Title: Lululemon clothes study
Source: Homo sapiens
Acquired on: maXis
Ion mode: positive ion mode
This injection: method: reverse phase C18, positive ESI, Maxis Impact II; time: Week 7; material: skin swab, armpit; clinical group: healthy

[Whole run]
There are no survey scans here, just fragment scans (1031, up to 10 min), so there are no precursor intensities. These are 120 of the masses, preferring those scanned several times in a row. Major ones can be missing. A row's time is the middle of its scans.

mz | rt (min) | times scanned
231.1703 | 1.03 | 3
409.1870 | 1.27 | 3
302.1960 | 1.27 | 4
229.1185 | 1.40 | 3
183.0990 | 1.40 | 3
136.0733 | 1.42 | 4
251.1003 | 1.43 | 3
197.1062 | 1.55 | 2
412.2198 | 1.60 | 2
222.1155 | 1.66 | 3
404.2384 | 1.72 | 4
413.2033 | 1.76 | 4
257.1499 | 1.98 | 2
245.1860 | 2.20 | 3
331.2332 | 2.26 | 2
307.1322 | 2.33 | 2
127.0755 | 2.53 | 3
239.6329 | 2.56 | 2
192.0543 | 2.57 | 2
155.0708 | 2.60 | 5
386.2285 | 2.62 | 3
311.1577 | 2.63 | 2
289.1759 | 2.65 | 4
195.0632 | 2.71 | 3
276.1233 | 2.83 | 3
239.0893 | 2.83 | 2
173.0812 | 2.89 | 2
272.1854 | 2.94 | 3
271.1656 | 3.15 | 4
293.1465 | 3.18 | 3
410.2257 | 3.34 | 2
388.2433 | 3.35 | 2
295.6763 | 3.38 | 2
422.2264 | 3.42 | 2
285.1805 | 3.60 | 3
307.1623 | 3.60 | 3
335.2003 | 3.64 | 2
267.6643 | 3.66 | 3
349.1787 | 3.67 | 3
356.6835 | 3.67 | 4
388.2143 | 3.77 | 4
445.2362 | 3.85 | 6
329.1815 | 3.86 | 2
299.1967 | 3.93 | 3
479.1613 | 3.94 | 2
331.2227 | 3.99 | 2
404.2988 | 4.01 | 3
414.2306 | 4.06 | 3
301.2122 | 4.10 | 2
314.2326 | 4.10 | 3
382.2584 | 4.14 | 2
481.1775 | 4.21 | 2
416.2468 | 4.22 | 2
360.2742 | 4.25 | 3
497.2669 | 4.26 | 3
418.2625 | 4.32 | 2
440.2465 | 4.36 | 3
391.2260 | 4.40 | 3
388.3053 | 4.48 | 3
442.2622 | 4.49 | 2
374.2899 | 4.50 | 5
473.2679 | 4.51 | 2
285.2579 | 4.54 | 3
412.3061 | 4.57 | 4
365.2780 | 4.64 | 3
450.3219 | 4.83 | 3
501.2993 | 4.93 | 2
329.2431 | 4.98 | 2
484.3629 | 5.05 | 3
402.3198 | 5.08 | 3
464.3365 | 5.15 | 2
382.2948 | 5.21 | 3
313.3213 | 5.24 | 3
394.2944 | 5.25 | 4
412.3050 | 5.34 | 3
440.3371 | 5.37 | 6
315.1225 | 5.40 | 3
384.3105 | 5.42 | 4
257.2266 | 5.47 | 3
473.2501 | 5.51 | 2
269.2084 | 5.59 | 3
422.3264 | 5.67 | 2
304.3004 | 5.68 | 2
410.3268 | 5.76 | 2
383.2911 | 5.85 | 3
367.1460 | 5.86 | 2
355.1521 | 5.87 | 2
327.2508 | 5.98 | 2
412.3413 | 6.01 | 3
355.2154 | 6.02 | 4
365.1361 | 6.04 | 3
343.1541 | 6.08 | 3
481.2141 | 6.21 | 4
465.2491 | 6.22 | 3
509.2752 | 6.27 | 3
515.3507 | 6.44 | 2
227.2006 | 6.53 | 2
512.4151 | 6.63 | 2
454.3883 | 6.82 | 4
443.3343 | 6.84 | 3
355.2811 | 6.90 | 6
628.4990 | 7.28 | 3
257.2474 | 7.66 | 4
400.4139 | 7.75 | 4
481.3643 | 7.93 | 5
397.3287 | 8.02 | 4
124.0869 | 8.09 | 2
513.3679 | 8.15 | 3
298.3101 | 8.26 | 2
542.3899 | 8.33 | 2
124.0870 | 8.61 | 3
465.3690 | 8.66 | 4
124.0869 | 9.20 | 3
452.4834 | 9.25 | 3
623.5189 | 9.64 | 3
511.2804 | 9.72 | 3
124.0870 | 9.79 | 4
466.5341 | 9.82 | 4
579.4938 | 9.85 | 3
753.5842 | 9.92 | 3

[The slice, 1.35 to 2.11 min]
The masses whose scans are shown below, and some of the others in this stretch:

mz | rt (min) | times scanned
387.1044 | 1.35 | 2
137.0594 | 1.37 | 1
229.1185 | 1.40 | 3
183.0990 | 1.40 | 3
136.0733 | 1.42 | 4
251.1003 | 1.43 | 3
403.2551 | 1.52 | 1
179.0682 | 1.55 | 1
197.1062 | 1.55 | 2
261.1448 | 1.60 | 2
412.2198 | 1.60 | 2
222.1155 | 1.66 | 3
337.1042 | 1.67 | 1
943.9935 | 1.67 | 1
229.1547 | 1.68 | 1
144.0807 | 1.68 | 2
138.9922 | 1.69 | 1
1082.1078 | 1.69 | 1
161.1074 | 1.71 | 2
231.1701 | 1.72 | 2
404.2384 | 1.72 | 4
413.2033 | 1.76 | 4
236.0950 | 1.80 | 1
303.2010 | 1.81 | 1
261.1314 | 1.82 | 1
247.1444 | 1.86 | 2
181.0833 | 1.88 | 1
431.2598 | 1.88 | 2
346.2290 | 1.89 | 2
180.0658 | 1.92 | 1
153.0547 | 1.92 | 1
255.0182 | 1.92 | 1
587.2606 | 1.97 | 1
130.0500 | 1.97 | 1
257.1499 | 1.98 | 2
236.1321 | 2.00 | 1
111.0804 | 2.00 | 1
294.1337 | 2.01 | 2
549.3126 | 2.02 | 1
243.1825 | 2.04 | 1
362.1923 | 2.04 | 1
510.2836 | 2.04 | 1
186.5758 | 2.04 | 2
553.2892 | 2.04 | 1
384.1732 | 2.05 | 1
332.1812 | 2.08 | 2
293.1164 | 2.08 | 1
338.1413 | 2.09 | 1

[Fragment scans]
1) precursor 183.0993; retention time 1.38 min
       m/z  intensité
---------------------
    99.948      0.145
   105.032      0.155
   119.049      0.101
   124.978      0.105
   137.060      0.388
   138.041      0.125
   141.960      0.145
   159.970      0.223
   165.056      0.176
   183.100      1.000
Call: Tentative composition C10H15O3+. This scan alone may not settle the call.

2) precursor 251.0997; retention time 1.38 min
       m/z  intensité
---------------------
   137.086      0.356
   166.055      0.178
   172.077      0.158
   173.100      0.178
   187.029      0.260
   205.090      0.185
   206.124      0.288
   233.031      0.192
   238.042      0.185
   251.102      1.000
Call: Ion formula C10H16N2NaO4+; adduct and structure open. This ion alone may not settle the call. Some main peaks are unassigned, so the spectrum may be mixed.

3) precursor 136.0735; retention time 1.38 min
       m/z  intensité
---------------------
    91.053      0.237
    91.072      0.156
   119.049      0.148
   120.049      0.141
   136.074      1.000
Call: Tentative composition C6H11NNaO+. This scan alone may not settle the call.

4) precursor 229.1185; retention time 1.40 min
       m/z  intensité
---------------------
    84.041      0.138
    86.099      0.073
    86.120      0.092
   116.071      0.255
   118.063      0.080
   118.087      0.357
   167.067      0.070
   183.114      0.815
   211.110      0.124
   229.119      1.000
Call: Ion C10H17N2O4+, likely [M+H]+ of C10H16N2O4; structure open.
Candidates for C10H16N2O4 [M+H]+, with the chance of each:
- Pyroglutamylvaline, CC(C)C(NC(=O)C1CCC(=O)N1)C(=O)O, p=30%
- 3-(3,6-dioxo-5-propan-2-ylpiperazin-2-yl)propanoic acid, CC(C)C1NC(=O)C(CCC(=O)O)NC1=O, p=11%
- something else, p=59%
Fragment ions:
- 229.119 C10H17N2O4+ (precursor)
- 211.110 C10H15N2O3+ loss of H2O
- 183.114 C9H15N2O2+ loss of CH2O2
- 118.087 C5H12NO2+ loss of C5H5NO2
- 116.071 C5H10NO2+ loss of C5H7NO2

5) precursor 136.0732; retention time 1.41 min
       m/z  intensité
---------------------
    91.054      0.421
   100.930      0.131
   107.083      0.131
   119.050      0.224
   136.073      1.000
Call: Tentative composition C6H11NNaO+. This scan alone may not settle the call.

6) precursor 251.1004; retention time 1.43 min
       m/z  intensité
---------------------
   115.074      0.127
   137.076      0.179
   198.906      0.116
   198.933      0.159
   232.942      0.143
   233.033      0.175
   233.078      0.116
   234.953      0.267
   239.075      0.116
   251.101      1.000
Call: Comes out with scan 4, and together they fit one molecule, C10H16N2O4, as [M+H]+ there and [M+Na]+ here. That would make the ion C10H16N2NaO4+.

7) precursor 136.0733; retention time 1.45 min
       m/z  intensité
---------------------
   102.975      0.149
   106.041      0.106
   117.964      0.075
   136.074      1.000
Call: Tentative composition C6H11NNaO+. This scan alone may not settle the call.

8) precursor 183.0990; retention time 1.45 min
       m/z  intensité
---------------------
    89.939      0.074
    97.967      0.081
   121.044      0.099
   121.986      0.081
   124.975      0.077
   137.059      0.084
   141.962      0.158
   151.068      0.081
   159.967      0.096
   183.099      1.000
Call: Tentative composition C8H16NaO3+. This scan alone may not settle the call.

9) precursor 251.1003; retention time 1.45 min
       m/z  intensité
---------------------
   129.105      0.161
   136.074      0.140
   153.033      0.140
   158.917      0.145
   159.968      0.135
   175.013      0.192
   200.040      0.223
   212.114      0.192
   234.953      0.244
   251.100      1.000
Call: Appears at about the same time as scan 4, and the two masses fit one molecule, C10H16N2O4, as [M+H]+ there and [M+Na]+ here. So this ion is probably C10H16N2NaO4+.

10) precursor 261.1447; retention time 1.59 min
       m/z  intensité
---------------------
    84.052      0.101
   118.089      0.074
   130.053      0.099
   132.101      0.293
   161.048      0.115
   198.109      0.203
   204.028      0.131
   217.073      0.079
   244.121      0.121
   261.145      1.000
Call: [M+H]+ of C11H20N2O5; a weak lead is gamma-Glutamylleucine, CC(C)CC(NC(=O)CCC(N)C(=O)O)C(=O)O or something close to it.

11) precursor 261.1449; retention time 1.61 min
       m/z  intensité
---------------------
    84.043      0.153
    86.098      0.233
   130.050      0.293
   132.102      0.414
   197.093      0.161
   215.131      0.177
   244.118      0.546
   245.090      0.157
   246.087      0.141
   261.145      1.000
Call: [M+H]+ of C11H20N2O5; a weak lead is gamma-Glutamylleucine, CC(C)CC(NC(=O)CCC(N)C(=O)O)C(=O)O or something close to it.
Candidates for C11H20N2O5 [M+H]+, with the chance of each:
- gamma-Glutamylleucine, CC(C)CC(NC(=O)CCC(N)C(=O)O)C(=O)O, p=23%
- gamma-Glu-Ile, CCC(C)C(NC(=O)CCC(N)C(=O)O)C(=O)O, p=18%
- 2-[[(4S)-4-amino-4-carboxybutanoyl]amino]hexanoic acid, CCCCC(NC(=O)CCC(N)C(=O)O)C(=O)O, p=5%
- something else, p=54%
Fragment ions:
- 261.145 C11H21N2O5+ (precursor)
- 244.118 C11H18NO5+ loss of NH3
- 197.093 C9H13N2O3+
- 132.102 C6H14NO2+ loss of C5H7NO3
- 130.050 C5H8NO3+ loss of C6H13NO2
- 86.098 C5H12N+ loss of C6H9NO5
- 84.043 C4H6NO+ loss of C7H15NO4

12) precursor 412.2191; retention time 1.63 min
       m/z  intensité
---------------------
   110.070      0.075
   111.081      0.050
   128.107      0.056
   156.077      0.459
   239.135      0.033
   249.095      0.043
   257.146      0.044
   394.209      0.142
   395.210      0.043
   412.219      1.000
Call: Losses from the precursor: H2O to 394.209.

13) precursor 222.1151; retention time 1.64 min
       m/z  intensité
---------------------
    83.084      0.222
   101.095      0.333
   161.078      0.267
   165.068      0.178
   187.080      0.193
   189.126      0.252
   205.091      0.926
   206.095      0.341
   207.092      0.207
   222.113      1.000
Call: Candidate ion formulas, none certain: C9H20NO3S+, score 0.63. The first would be C9H19NO3S as [M+H]+. Assuming C9H20NO3S+: assigned product ions: 205.091 C9H17O3S+, 187.080 C9H15O2S+, 101.095 C6H13O+, 83.084 C6H11+.

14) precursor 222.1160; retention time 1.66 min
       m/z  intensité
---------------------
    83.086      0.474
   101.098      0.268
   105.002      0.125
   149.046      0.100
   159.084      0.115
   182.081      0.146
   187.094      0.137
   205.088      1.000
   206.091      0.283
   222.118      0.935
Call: Tentative composition C9H20NO3S+.
Fragment ions:
- 222.118 C9H20NO3S+ (precursor)
- 205.088 C9H17O3S+ loss of NH3
- 159.084 C8H15OS+ loss of CH5NO2
- 105.002 C3H5O2S+ loss of C6H15NO
- 83.086 C6H11+ loss of C3H9NO3S

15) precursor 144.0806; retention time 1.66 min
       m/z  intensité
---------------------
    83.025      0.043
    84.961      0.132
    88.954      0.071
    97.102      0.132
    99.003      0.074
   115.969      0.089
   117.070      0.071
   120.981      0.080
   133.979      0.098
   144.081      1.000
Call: Tentative composition C10H10N+. This ion alone may not settle the call.

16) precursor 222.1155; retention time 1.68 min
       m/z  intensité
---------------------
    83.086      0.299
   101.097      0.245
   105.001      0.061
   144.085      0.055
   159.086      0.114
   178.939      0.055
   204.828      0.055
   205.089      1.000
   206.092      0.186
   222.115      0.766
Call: Tentative composition C9H20NO3S+.
Fragment ions:
- 222.115 C9H20NO3S+ (precursor)
- 205.089 C9H17O3S+ loss of NH3
- 144.085 C7H14NS+ loss of C2H6O3
- 105.001 C3H5O2S+ loss of C6H15NO
- 101.097 C6H13O+ loss of C3H7NO2S
- 83.086 C6H11+ loss of C3H9NO3S

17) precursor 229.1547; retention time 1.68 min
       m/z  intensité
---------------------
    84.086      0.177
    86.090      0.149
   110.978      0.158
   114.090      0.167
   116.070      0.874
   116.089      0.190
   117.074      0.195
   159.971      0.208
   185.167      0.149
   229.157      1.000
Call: Tentative composition C11H21N2O3+. This scan alone may not settle the call.

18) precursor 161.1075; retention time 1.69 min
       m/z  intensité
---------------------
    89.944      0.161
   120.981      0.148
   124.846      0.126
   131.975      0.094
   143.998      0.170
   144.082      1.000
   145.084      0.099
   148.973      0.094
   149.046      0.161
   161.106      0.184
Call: Tentative composition C10H13N2+.
Candidates for C10H12N2 [M+H]+, with the chance of each:
- Tryptamine, NCCc1c[nH]c2ccccc12, p=29%
- something else, p=71%
Fragment ions:
- 161.106 C10H13N2+ (precursor)
- 144.082 C10H10N+ loss of NH3

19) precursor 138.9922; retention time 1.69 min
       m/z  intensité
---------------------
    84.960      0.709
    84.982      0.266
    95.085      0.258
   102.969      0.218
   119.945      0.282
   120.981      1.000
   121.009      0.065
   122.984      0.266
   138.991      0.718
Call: Reads as calcium adduct ion (CaCH7O5+). This scan alone may not settle the call.

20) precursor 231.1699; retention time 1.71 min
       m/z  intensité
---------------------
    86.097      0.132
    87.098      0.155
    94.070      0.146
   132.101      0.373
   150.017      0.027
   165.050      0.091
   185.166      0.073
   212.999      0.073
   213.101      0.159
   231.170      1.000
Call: Ion C11H23N2O3+, likely [M+H]+ of C11H22N2O3; structure open.

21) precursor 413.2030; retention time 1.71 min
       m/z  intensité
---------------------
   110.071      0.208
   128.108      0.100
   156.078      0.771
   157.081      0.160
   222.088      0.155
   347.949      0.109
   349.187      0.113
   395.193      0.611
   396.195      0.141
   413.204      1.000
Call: Losses from the precursor: H2O to 395.193, CH2O2 + H2O to 349.187.

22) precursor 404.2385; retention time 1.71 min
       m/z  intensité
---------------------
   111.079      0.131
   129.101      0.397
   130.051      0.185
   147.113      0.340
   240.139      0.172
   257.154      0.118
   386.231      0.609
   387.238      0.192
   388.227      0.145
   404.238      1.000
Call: Losses from the precursor: H2O to 386.231.

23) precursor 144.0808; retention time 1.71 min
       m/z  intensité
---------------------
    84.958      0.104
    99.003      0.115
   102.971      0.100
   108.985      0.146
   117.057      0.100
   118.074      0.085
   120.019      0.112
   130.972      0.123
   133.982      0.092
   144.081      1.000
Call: Tentative composition C10H10N+. This ion alone may not settle the call.

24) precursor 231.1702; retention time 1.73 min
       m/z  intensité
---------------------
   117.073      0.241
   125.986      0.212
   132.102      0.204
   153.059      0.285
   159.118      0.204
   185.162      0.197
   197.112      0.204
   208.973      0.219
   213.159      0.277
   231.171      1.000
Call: Tentative composition C11H23N2O3+. This scan alone may not settle the call.

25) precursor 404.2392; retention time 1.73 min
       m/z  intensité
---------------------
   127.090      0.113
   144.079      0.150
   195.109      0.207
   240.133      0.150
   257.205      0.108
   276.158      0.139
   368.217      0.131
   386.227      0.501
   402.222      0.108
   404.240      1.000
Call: Losses from the precursor: H2O to 386.227, 2 H2O to 368.217. Candidate ion formulas, none certain: C21H35NNaO5+, score 0.08.

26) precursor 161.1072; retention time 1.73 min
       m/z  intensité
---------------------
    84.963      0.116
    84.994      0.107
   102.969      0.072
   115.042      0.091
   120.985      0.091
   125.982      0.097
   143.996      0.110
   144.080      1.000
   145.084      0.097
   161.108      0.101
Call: Ion C10H13N2+, likely [M+H]+ of C10H12N2; structure open.
Candidates for C10H12N2 [M+H]+, with the chance of each:
- Tryptamine, NCCc1c[nH]c2ccccc12, p=21%
- Anatabine, C1=CCC(c2cccnc2)NC1, p=8%
- 2H-quinolizin-1-ylmethanamine, NCC1=C2C=CC=CN2C=CC1, p=4%
- something else, p=67%
Fragment ions:
- 161.108 C10H13N2+ (precursor)
- 144.080 C10H10N+ loss of NH3

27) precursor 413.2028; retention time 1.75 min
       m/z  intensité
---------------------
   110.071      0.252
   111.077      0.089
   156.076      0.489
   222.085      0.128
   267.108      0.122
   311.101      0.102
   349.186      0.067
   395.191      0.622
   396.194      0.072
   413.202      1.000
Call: Losses from the precursor: H2O to 395.191, CH2O2 + H2O to 349.186. Candidate ion formulas, none certain: C18H29N4O7+, score 0.22.

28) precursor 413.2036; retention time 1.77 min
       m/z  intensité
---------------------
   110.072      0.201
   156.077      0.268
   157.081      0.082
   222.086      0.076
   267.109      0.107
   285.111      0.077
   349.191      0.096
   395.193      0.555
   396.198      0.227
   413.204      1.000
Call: Losses from the precursor: H2O to 395.193, CH2O2 + H2O to 349.191. Candidate ion formulas, none certain: C19H33N4O2S2+, score 0.09.

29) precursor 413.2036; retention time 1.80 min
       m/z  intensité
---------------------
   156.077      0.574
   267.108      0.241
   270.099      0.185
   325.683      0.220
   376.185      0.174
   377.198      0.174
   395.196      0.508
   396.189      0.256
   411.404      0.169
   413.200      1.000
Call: Tentative composition C18H29N4O7+.
Candidates for C18H28N4O7 [M+H]+, with the chance of each:
- Deoxypyridinoline, NC(CCc1c[n+](CCCCC(N)C(=O)O)cc(O)c1CC(N)C(=O)O)C(=O)[O-], p=38%
- something else, p=62%
Fragment ions:
- 413.200 C18H29N4O7+ (precursor)
- 395.196 C18H27N4O6+ loss of H2O
- 270.099 C12H16NO6+ loss of C6H13N3O
- 267.108 C11H15N4O4+ loss of C7H14O3
- 156.077 C6H10N3O2+

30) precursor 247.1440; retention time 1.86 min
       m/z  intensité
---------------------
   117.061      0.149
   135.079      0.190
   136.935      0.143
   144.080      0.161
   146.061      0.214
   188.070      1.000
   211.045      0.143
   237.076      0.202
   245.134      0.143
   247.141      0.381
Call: Ion formula C14H19N2O2+; adduct and structure open.
Fragment ions:
- 188.070 C11H10NO2+ loss of C3H9N
- 146.061 C9H8NO+ loss of C5H11NO
- 144.080 C10H10N+ loss of C4H9NO2
- 135.079 C9H11O+ loss of C5H8N2O

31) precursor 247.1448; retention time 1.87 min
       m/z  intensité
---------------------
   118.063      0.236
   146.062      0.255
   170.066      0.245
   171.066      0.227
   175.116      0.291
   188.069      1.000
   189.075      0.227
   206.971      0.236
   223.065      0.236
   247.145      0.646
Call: Tentative composition C14H19N2O2+.

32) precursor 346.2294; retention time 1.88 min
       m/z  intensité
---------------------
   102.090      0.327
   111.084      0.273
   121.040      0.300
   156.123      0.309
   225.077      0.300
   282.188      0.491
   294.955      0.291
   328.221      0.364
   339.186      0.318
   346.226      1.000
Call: Losses from the precursor: H2O to 328.221.

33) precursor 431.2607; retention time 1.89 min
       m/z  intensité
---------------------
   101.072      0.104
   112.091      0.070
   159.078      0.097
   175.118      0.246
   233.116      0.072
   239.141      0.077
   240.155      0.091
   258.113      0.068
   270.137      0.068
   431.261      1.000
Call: Small ions: 101.072 C4H9N2O+. Candidate ion formulas, none certain: C18H35N6O6+, score 0.11.

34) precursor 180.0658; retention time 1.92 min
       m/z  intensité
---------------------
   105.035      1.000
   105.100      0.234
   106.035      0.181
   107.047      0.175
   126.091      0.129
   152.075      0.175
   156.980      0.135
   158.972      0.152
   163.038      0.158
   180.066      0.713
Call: Tentative composition C9H10NO3+.

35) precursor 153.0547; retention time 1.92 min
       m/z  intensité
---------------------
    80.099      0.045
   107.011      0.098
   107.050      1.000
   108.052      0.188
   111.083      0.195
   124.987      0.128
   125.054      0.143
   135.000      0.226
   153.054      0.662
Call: Ion C8H9O3+, likely [M+H]+ of C8H8O3; structure open.
Candidates for C8H8O3 [M+H]+, with the chance of each:
- Mandelic acid, O=C(O)C(O)c1ccccc1, p=26%
- something else, p=74%
Fragment ions:
- 153.054 C8H9O3+ (precursor)
- 107.050 C7H7O+ loss of CH2O2

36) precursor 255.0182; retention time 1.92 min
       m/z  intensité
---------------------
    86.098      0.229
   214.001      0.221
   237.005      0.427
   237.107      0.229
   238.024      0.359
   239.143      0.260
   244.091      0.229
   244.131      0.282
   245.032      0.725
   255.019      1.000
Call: Unassigned.

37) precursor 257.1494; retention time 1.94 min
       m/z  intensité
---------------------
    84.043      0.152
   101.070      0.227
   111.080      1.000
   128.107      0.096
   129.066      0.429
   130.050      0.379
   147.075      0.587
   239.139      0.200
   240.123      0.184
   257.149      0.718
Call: Ion C12H21N2O4+, likely [M+H]+ of C12H20N2O4; structure open.
Candidates for C12H20N2O4 [M+H]+, with the chance of each:
- N(2)-[(2E)-3-methylhex-2-enoyl]-glutamine, CCCC(C)=CC(=O)NC(CCC(N)=O)C(=O)O, p=17%
- 5-amino-2-(hept-2-enoylamino)-5-oxopentanoic acid, CCCCC=CC(=O)NC(CCC(N)=O)C(=O)O (in silico), p=6%
- something else, p=77%
Fragment ions:
- 257.149 C12H21N2O4+ (precursor)
- 240.123 C12H18NO4+ loss of NH3
- 239.139 C12H19N2O3+ loss of H2O
- 147.075 C5H11N2O3+ loss of C7H10O
- 130.050 C5H8NO3+ loss of C7H13NO
- 129.066 C5H9N2O2+ loss of C7H12O2
- 128.107 C7H14NO+ loss of C5H7NO3
- 111.080 C7H11O+ loss of C5H10N2O3
- 101.070 C4H9N2O+ loss of C8H12O3
- 84.043 C4H6NO+ loss of C8H15NO3

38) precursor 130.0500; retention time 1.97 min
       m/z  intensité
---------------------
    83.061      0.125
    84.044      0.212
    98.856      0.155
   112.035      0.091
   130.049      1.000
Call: Ion C5H8NO3+, likely [M+H]+ of C5H7NO3; structure open.

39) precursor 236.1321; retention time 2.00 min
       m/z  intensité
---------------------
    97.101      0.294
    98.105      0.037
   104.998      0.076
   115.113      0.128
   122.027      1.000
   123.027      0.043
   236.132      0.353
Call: Ion C10H22NO3S+, likely [M+H]+ of C10H21NO3S; structure open.
Candidates for C10H21NO3S [M+H]+, with the chance of each:
- S-(1-hydroxy-3-methylhexan-3-yl)-cysteine, CCCC(C)(CCO)SCC(N)C(=O)O, p=41%
- something else, p=59%
Fragment ions:
- 236.132 C10H22NO3S+ (precursor)
- 123.027 C7H7S+
- 122.027 C3H8NO2S+ loss of C7H14O
- 115.113 C7H15O+ loss of C3H7NO2S
- 97.101 C7H13+ loss of C3H9NO3S

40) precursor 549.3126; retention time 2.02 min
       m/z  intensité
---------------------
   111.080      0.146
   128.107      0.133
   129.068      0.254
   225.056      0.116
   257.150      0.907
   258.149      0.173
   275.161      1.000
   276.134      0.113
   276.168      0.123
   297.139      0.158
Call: Ion formula C24H45N4O10+; adduct and structure open. This scan alone may not settle the call.
Fragment ions:
- 276.134 C14H18N3O3+
- 258.149 C16H20NO2+
- 257.150 C12H21N2O4+
- 225.056 C14H9O3+
- 129.068 C5H9N2O2+
- 128.107 C7H14NO+
- 111.080 C7H11O+

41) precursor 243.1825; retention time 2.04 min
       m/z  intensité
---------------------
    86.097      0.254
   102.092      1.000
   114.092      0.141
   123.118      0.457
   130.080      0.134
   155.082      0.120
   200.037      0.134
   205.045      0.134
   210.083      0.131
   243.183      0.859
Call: Small ions: 123.118 C9H15+, 86.097 C5H12N+. Possible markers: 86.097 (leucine or isoleucine immonium).

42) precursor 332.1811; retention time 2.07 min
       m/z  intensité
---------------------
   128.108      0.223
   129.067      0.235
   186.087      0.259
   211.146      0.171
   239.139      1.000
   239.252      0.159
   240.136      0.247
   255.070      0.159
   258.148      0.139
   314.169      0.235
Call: Tentative composition C14H26N3O6+.
Fragment ions:
- 314.169 C14H24N3O5+ loss of H2O
- 240.136 C11H18N3O3+ loss of C3H8O3
- 239.139 C12H19N2O3+ loss of C2H7NO3
- 211.146 C11H19N2O2+ loss of C3H7NO4
- 186.087 C7H12N3O3+ loss of C7H14O3
- 129.067 C5H9N2O2+
- 128.108 C7H14NO+

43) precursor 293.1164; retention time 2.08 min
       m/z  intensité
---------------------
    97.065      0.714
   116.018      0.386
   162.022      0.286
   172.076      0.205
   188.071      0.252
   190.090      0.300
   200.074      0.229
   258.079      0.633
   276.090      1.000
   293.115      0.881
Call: Losses from the precursor: NH3 to 276.090, H2O + NH3 to 258.079.

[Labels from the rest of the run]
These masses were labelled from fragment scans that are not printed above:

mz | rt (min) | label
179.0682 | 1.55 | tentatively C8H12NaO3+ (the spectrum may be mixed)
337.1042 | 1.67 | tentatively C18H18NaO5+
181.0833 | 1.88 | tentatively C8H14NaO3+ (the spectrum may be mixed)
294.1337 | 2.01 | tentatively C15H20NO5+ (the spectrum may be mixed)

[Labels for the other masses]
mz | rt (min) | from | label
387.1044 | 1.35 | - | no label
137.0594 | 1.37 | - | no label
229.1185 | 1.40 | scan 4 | probably C10H16N2O4 [M+H]+
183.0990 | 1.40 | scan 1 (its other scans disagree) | tentatively C10H15O3+
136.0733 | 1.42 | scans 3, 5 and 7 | tentatively C6H11NNaO+
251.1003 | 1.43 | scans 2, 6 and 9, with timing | probably [M+Na]+ of the molecule that gives 229.1185 (C10H16N2O4)
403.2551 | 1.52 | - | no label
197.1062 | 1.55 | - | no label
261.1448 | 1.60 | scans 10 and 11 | tentatively gamma-Glutamylleucine or an isomer, C11H20N2O5 [M+H]+
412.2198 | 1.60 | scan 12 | no label
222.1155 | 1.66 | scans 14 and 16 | tentatively C9H20NO3S+
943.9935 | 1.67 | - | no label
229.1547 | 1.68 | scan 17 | tentatively C11H21N2O3+
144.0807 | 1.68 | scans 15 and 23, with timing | probably [M+H-NH3]+ of the molecule that gives 161.1074 (C10H12N2)
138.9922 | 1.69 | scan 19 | probably a calcium adduct ion
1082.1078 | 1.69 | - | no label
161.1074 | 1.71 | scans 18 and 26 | probably C10H12N2 [M+H]+
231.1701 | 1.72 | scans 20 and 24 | probably C11H22N2O3 [M+H]+
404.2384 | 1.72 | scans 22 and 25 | no label
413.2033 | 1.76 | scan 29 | tentatively C18H29N4O7+
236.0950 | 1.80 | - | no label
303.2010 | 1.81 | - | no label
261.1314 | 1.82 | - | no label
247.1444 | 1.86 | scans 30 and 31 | C14H19N2O2+
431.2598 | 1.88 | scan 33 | no label
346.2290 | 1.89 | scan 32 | no label
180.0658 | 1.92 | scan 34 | tentatively C9H10NO3+
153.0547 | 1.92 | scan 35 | probably C8H8O3 [M+H]+
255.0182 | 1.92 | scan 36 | no label
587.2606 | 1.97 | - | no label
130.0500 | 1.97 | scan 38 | probably C5H7NO3 [M+H]+
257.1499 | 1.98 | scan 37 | probably C12H20N2O4 [M+H]+
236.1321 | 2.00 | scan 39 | probably C10H21NO3S [M+H]+
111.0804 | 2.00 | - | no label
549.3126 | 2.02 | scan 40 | probably C24H45N4O10+
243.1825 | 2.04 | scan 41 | no label
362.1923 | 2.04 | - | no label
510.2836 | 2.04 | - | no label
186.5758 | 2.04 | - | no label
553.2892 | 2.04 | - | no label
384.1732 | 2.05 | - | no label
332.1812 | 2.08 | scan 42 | tentatively C14H26N3O6+
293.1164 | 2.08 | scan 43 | no label
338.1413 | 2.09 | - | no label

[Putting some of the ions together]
- At 1.40 min, 2 masses probably come from one molecule, C10H16N2O4: 229.1185 [M+H]+ and 251.1003 [M+Na]+.
- At 1.71 min, 2 masses probably come from one molecule, C10H12N2: 161.1074 [M+H]+ and 144.0807 [M+H-NH3]+.